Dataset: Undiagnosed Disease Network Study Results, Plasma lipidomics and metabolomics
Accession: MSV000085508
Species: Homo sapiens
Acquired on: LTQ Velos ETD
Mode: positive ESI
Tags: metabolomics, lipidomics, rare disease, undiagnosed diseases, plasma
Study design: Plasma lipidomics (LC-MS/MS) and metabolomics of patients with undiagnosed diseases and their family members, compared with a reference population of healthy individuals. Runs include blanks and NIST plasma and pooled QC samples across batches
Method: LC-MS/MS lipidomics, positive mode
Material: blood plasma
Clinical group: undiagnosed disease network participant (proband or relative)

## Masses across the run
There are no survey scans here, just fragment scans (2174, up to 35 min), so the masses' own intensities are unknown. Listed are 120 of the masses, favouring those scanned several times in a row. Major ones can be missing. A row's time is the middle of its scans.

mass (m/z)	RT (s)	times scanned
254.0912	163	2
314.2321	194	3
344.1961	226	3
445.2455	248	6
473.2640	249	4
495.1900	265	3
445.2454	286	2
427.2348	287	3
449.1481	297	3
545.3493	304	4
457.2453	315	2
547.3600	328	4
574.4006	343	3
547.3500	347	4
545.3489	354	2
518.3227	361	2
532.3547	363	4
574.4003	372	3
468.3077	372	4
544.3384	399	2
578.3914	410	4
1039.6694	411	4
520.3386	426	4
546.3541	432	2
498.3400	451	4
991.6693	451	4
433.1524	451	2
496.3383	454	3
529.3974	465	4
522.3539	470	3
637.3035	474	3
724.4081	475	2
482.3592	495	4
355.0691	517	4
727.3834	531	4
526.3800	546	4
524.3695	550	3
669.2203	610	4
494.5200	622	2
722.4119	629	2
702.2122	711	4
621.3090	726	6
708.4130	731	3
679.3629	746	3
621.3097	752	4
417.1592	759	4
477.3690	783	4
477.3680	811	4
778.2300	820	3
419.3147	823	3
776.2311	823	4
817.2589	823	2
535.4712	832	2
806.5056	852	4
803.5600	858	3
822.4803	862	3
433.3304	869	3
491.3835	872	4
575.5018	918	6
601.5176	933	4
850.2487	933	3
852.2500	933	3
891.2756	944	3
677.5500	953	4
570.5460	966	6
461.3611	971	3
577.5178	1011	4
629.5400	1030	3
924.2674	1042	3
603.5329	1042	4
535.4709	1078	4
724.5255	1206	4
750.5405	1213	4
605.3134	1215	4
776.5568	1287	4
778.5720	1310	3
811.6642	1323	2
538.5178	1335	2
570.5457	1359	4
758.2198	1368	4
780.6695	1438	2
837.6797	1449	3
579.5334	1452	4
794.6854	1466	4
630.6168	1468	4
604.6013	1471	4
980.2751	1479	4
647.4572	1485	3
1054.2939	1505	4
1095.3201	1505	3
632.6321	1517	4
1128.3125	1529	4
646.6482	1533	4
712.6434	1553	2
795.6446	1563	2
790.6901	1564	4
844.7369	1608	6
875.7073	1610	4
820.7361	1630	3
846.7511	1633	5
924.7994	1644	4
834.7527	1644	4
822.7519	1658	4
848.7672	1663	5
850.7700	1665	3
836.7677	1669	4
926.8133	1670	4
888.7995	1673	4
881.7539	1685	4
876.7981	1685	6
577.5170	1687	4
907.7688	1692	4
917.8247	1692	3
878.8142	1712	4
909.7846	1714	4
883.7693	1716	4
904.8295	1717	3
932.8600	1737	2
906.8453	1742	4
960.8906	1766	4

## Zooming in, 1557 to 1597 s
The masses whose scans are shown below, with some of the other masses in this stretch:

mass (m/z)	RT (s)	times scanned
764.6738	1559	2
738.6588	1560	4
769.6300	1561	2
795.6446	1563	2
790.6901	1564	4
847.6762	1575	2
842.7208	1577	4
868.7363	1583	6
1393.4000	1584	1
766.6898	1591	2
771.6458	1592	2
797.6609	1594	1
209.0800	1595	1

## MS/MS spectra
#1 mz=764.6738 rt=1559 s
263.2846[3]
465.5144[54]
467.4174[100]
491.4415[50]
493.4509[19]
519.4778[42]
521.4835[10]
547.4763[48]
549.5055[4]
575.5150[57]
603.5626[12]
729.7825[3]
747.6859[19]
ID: The ion is C47H90NO6+.

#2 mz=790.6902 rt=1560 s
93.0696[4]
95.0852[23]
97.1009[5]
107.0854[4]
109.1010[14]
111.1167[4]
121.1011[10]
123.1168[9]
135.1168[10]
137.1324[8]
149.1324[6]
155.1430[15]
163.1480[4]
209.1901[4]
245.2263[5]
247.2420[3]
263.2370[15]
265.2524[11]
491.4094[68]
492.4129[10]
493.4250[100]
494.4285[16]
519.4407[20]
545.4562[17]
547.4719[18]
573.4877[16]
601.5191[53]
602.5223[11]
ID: Lipid: TG 46:3 (C49H88O6, [M+NH4]+).
Fragment ions: 95.0852 C7H11+ | 97.1009 C7H13+ | 109.1010 C8H13+ | 121.1011 C9H13+ | 123.1168 C9H15+ | 135.1168 C10H15+ | 137.1324 C10H17+ | 149.1324 C11H17+ | 155.1430 C10H19O+ | 163.1480 C12H19+ | 245.2263 C18H29+ | 263.2370 C18H31O+ | 265.2524 C18H33O+ | 491.4094 C31H55O4+ | 493.4250 C31H57O4+ | 519.4407 C33H59O4+ | 545.4562 C35H61O4+ | 547.4719 C35H63O4+ | 573.4877 C37H65O4+ | 601.5191 C39H69O4+

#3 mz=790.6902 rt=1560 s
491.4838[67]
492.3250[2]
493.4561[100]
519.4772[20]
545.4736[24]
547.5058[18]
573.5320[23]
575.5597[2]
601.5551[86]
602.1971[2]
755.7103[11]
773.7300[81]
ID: The ion is C49H92NO6+. This scan alone may not settle the call.

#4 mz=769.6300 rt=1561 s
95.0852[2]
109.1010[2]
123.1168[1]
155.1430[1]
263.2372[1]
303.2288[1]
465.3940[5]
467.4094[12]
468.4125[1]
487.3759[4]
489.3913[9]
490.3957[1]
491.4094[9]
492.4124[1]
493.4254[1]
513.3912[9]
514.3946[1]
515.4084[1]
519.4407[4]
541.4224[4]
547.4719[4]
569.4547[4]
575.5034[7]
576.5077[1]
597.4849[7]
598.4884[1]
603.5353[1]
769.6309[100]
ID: Likely formula C47H86O6 ([M+Na]+, ion C47H86NaO6+). Confidence 0.93. Likely class: Glycerolipids.
Fragment ions: 95.0852 C7H11+ | 109.1010 C8H13+ | 123.1168 C9H15+ | 155.1430 C10H19O+ | 263.2372 C18H31O+ | 303.2288 C18H32NaO2+ | 465.3940 C29H53O4+ | 467.4094 C29H55O4+ | 491.4094 C31H55O4+ | 493.4254 C31H57O4+ | 513.3912 C31H54NaO4+ | 515.4084 C33H55O4+ | 519.4407 C33H59O4+ | 541.4224 C33H58NaO4+ | 547.4719 C35H63O4+ | 569.4547 C35H62NaO4+ | 575.5034 C37H67O4+ | 597.4849 C37H66NaO4+ | 603.5353 C39H71O4+ | 769.6309 C47H86NaO6+ precursor

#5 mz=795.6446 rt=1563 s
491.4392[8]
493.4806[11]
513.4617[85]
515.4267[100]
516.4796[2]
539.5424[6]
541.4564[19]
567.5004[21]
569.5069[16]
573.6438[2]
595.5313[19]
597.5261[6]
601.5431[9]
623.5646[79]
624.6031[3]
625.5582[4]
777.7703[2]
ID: Appears at about the same time as scan 2, and together they fit one molecule, C49H88O6, as [M+NH4]+ there and [M+Na]+ here. That would make the ion C49H88NaO6+.

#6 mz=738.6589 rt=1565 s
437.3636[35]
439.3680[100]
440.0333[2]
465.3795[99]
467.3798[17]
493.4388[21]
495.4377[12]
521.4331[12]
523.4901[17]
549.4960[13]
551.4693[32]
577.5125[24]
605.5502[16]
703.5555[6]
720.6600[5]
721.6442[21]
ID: The ion is C45H88NO6+.

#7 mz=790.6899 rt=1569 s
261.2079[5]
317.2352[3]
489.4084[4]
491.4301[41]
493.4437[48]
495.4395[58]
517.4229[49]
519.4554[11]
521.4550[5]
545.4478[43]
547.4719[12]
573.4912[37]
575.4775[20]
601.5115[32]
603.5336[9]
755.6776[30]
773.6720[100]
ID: The ion is C49H92NO6+.

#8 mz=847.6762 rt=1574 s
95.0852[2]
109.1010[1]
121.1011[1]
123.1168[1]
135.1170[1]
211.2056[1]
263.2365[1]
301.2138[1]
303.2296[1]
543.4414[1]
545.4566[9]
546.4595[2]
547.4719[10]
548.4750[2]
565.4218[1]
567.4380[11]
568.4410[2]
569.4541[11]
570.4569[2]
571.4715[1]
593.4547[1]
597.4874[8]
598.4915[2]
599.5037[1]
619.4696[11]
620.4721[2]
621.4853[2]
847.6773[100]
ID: Likely formula C53H92O6 ([M+Na]+, ion C53H92NaO6+). Confidence 0.93. Likely class: Glycerolipids.
Fragment ions: 95.0852 C7H11+ | 109.1010 C8H13+ | 121.1011 C9H13+ | 123.1168 C9H15+ | 135.1170 C10H15+ | 211.2056 C14H27O+ | 263.2365 C18H31O+ | 301.2138 C18H30NaO2+ | 303.2296 C18H32NaO2+ | 543.4414 C35H59O4+ | 545.4566 C35H61O4+ | 547.4719 C35H63O4+ | 565.4218 C35H58NaO4+ | 571.4715 C37H63O4+ | 597.4874 C39H65O4+ | 599.5037 C39H67O4+ | 619.4696 C39H64NaO4+ | 847.6773 C53H92NaO6+ precursor

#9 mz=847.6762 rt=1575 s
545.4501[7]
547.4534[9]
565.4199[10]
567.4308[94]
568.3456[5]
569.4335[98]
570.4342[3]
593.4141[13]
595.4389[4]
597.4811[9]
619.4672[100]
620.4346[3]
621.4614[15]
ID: The ion is C53H92NaO6+. This scan alone may not settle the call.

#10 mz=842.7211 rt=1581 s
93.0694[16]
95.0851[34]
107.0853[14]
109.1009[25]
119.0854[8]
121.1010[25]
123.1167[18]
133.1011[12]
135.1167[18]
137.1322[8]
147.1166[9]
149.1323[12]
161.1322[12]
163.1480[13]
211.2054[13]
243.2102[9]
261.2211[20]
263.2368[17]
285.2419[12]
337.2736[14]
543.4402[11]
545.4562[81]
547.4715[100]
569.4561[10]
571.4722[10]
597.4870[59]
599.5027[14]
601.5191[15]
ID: Elutes with scan 8, and the two masses fit one molecule, C53H92O6, as [M+Na]+ there and [M+NH4]+ here. [M+NH4]+ of TG 50:5, C53H92O6 (rule-based lipid annotation). Sum composition; the individual chains are not resolved.
Fragment ions: 93.0694 C7H9+ | 95.0851 C7H11+ | 107.0853 C8H11+ | 109.1009 C8H13+ | 119.0854 C9H11+ | 121.1010 C9H13+ | 123.1167 C9H15+ | 133.1011 C10H13+ | 135.1167 C10H15+ | 137.1322 C10H17+ | 147.1166 C11H15+ | 149.1323 C11H17+ | 161.1322 C12H17+ | 163.1480 C12H19+ | 211.2054 C14H27O+ | 243.2102 C18H27+ | 261.2211 C18H29O+ | 263.2368 C18H31O+ | 285.2419 C17H33O3+ | 337.2736 C21H37O3+ | 543.4402 C35H59O4+ | 545.4562 C35H61O4+ | 547.4715 C35H63O4+ | 569.4561 C37H61O4+ | 571.4722 C37H63O4+ | 597.4870 C39H65O4+ | 599.5027 C39H67O4+ | 601.5191 C39H69O4+

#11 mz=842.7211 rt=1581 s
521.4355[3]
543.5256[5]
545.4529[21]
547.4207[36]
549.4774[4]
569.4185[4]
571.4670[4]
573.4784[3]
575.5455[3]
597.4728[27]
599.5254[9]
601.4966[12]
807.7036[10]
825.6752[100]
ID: Elutes with scan 8, and together they fit one molecule, C53H92O6, as [M+Na]+ there and [M+NH4]+ here. So this ion is probably C53H96NO6+.

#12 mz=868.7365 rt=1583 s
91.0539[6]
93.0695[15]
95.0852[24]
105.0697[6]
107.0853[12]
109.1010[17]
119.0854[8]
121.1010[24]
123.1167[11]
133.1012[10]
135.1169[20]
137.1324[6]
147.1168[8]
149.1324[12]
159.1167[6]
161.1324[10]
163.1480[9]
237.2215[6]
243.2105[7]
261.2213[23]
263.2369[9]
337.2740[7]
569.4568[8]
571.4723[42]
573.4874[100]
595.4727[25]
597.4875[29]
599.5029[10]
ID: triacylglycerol; TG 52:6; C55H94O6; [M+NH4]+.
Fragment ions: 91.0539 C7H7+ | 93.0695 C7H9+ | 95.0852 C7H11+ | 105.0697 C8H9+ | 107.0853 C8H11+ | 109.1010 C8H13+ | 119.0854 C9H11+ | 121.1010 C9H13+ | 123.1167 C9H15+ | 133.1012 C10H13+ | 135.1169 C10H15+ | 137.1324 C10H17+ | 147.1168 C11H15+ | 149.1324 C11H17+ | 159.1167 C12H15+ | 161.1324 C12H17+ | 163.1480 C12H19+ | 237.2215 C16H29O+ | 243.2105 C18H27+ | 261.2213 C18H29O+ | 263.2369 C18H31O+ | 337.2740 C21H37O3+ | 569.4568 C37H61O4+ | 571.4723 C37H63O4+ | 573.4874 C37H65O4+ | 595.4727 C39H63O4+ | 597.4875 C39H65O4+ | 599.5029 C39H67O4+

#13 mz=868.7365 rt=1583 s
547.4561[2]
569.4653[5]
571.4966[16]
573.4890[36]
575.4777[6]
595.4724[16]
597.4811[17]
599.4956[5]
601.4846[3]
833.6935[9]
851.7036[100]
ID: [M+NH4]+ of TG 52:6, C55H94O6 (rule-based lipid annotation).
Fragment ions: 571.4966 C37H65NO3+• | 573.4890 C37H65O4+ | 595.4724 C39H63O4+

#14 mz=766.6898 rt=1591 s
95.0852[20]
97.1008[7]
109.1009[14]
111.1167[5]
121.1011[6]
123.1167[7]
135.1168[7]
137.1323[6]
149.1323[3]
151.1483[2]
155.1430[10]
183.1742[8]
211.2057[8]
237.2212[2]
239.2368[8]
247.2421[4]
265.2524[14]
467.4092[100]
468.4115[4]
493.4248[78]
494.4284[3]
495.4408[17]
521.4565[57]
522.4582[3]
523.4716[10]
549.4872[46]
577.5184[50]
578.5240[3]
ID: triacylglycerol; TG 44:1; C47H88O6; [M+NH4]+. Only the total of carbons and double bonds is known.
Fragment ions: 95.0852 C7H11+ | 97.1008 C7H13+ | 109.1009 C8H13+ | 111.1167 C8H15+ | 121.1011 C9H13+ | 123.1167 C9H15+ | 135.1168 C10H15+ | 137.1323 C10H17+ | 155.1430 C10H19O+ | 183.1742 C12H23O+ | 211.2057 C14H27O+ | 239.2368 C16H31O+ | 265.2524 C18H33O+ | 467.4092 C29H55O4+ | 493.4248 C31H57O4+ | 495.4408 C31H59O4+ | 521.4565 C33H61O4+ | 523.4716 C33H63O4+ | 549.4872 C35H65O4+ | 577.5184 C37H69O4+

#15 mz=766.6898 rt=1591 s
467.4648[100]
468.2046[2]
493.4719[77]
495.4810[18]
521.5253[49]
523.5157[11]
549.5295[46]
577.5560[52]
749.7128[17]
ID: The ion is C47H92NO6+. This scan alone may not settle the call.

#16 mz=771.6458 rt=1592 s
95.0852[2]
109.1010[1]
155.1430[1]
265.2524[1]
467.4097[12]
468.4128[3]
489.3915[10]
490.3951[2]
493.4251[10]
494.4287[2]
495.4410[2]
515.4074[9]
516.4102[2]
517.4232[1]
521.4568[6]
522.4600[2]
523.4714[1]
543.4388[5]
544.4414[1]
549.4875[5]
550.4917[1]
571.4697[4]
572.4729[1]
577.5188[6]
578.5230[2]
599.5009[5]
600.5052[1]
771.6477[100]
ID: Appears at about the same time as scan 14, and together they fit one molecule, C47H88O6, as [M+NH4]+ there and [M+Na]+ here. That would make the ion C47H88NaO6+.
Fragment ions: 95.0852 C7H11+ | 109.1010 C8H13+ | 155.1430 C10H19O+ | 265.2524 C18H33O+ | 467.4097 C29H55O4+ | 493.4251 C31H57O4+ | 495.4410 C31H59O4+ | 515.4074 C31H56NaO4+ | 521.4568 C33H61O4+ | 523.4714 C33H63O4+ | 543.4388 C33H60NaO4+ | 549.4875 C35H65O4+ | 571.4697 C35H64NaO4+ | 577.5188 C37H69O4+ | 599.5009 C37H68NaO4+ | 771.6477 C47H88NaO6+ precursor

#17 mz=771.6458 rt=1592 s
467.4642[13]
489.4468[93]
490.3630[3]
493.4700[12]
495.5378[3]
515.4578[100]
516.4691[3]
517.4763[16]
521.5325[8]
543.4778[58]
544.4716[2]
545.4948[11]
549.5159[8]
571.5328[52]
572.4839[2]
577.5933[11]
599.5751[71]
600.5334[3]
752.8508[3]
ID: Elutes with scan 14, and together they fit one molecule, C47H88O6, as [M+NH4]+ there and [M+Na]+ here. So this ion is probably C47H88NaO6+.

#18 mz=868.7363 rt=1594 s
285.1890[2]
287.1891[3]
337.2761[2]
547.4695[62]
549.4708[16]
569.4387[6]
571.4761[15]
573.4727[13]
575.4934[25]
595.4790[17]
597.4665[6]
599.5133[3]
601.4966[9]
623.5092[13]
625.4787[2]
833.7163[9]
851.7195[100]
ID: The ion is C55H98NO6+.

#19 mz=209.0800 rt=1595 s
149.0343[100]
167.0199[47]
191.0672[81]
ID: Tentative composition C11H13O4+. This scan alone may not settle the call. Some main peaks are unassigned, so the spectrum may be mixed.

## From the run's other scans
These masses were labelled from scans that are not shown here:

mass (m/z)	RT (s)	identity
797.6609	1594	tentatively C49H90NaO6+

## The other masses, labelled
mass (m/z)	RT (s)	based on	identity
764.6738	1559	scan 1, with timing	probably [M+NH4]+ of the molecule that gives 769.6300 (C47H86O6)
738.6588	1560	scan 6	probably C45H88NO6+
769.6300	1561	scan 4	probably C47H86O6 [M+Na]+
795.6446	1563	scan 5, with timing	probably [M+Na]+ of the molecule that gives 790.6901 (TG 46:3)
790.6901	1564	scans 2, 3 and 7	TG 46:3, C49H88O6 [M+NH4]+
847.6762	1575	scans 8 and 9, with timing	probably [M+Na]+ of the molecule that gives 842.7208 (TG 50:5)
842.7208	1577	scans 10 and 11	TG 50:5, C53H92O6 [M+NH4]+
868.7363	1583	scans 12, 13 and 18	TG 52:6, C55H94O6 [M+NH4]+
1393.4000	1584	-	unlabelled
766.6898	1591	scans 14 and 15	TG 44:1, C47H88O6 [M+NH4]+
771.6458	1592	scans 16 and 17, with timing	probably [M+Na]+ of the molecule that gives 766.6898 (TG 44:1)
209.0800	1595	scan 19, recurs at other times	tentatively C11H13O4+ (the spectrum may be mixed) (perhaps background, or a peak's tail)

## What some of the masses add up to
- At 1561 s, 2 masses probably come from one molecule, C47H86O6: 769.6300 [M+Na]+ and 764.6738 [M+NH4]+.
- At 1564 s, 2 masses probably come from one molecule, TG 46:3 (C49H88O6): 790.6901 [M+NH4]+ and 795.6446 [M+Na]+.
- At 1577 s, 2 masses probably come from one molecule, TG 50:5 (C53H92O6): 842.7208 [M+NH4]+ and 847.6762 [M+Na]+.
- At 1591 s, 2 masses probably come from one molecule, TG 44:1 (C47H88O6): 766.6898 [M+NH4]+ and 771.6458 [M+Na]+.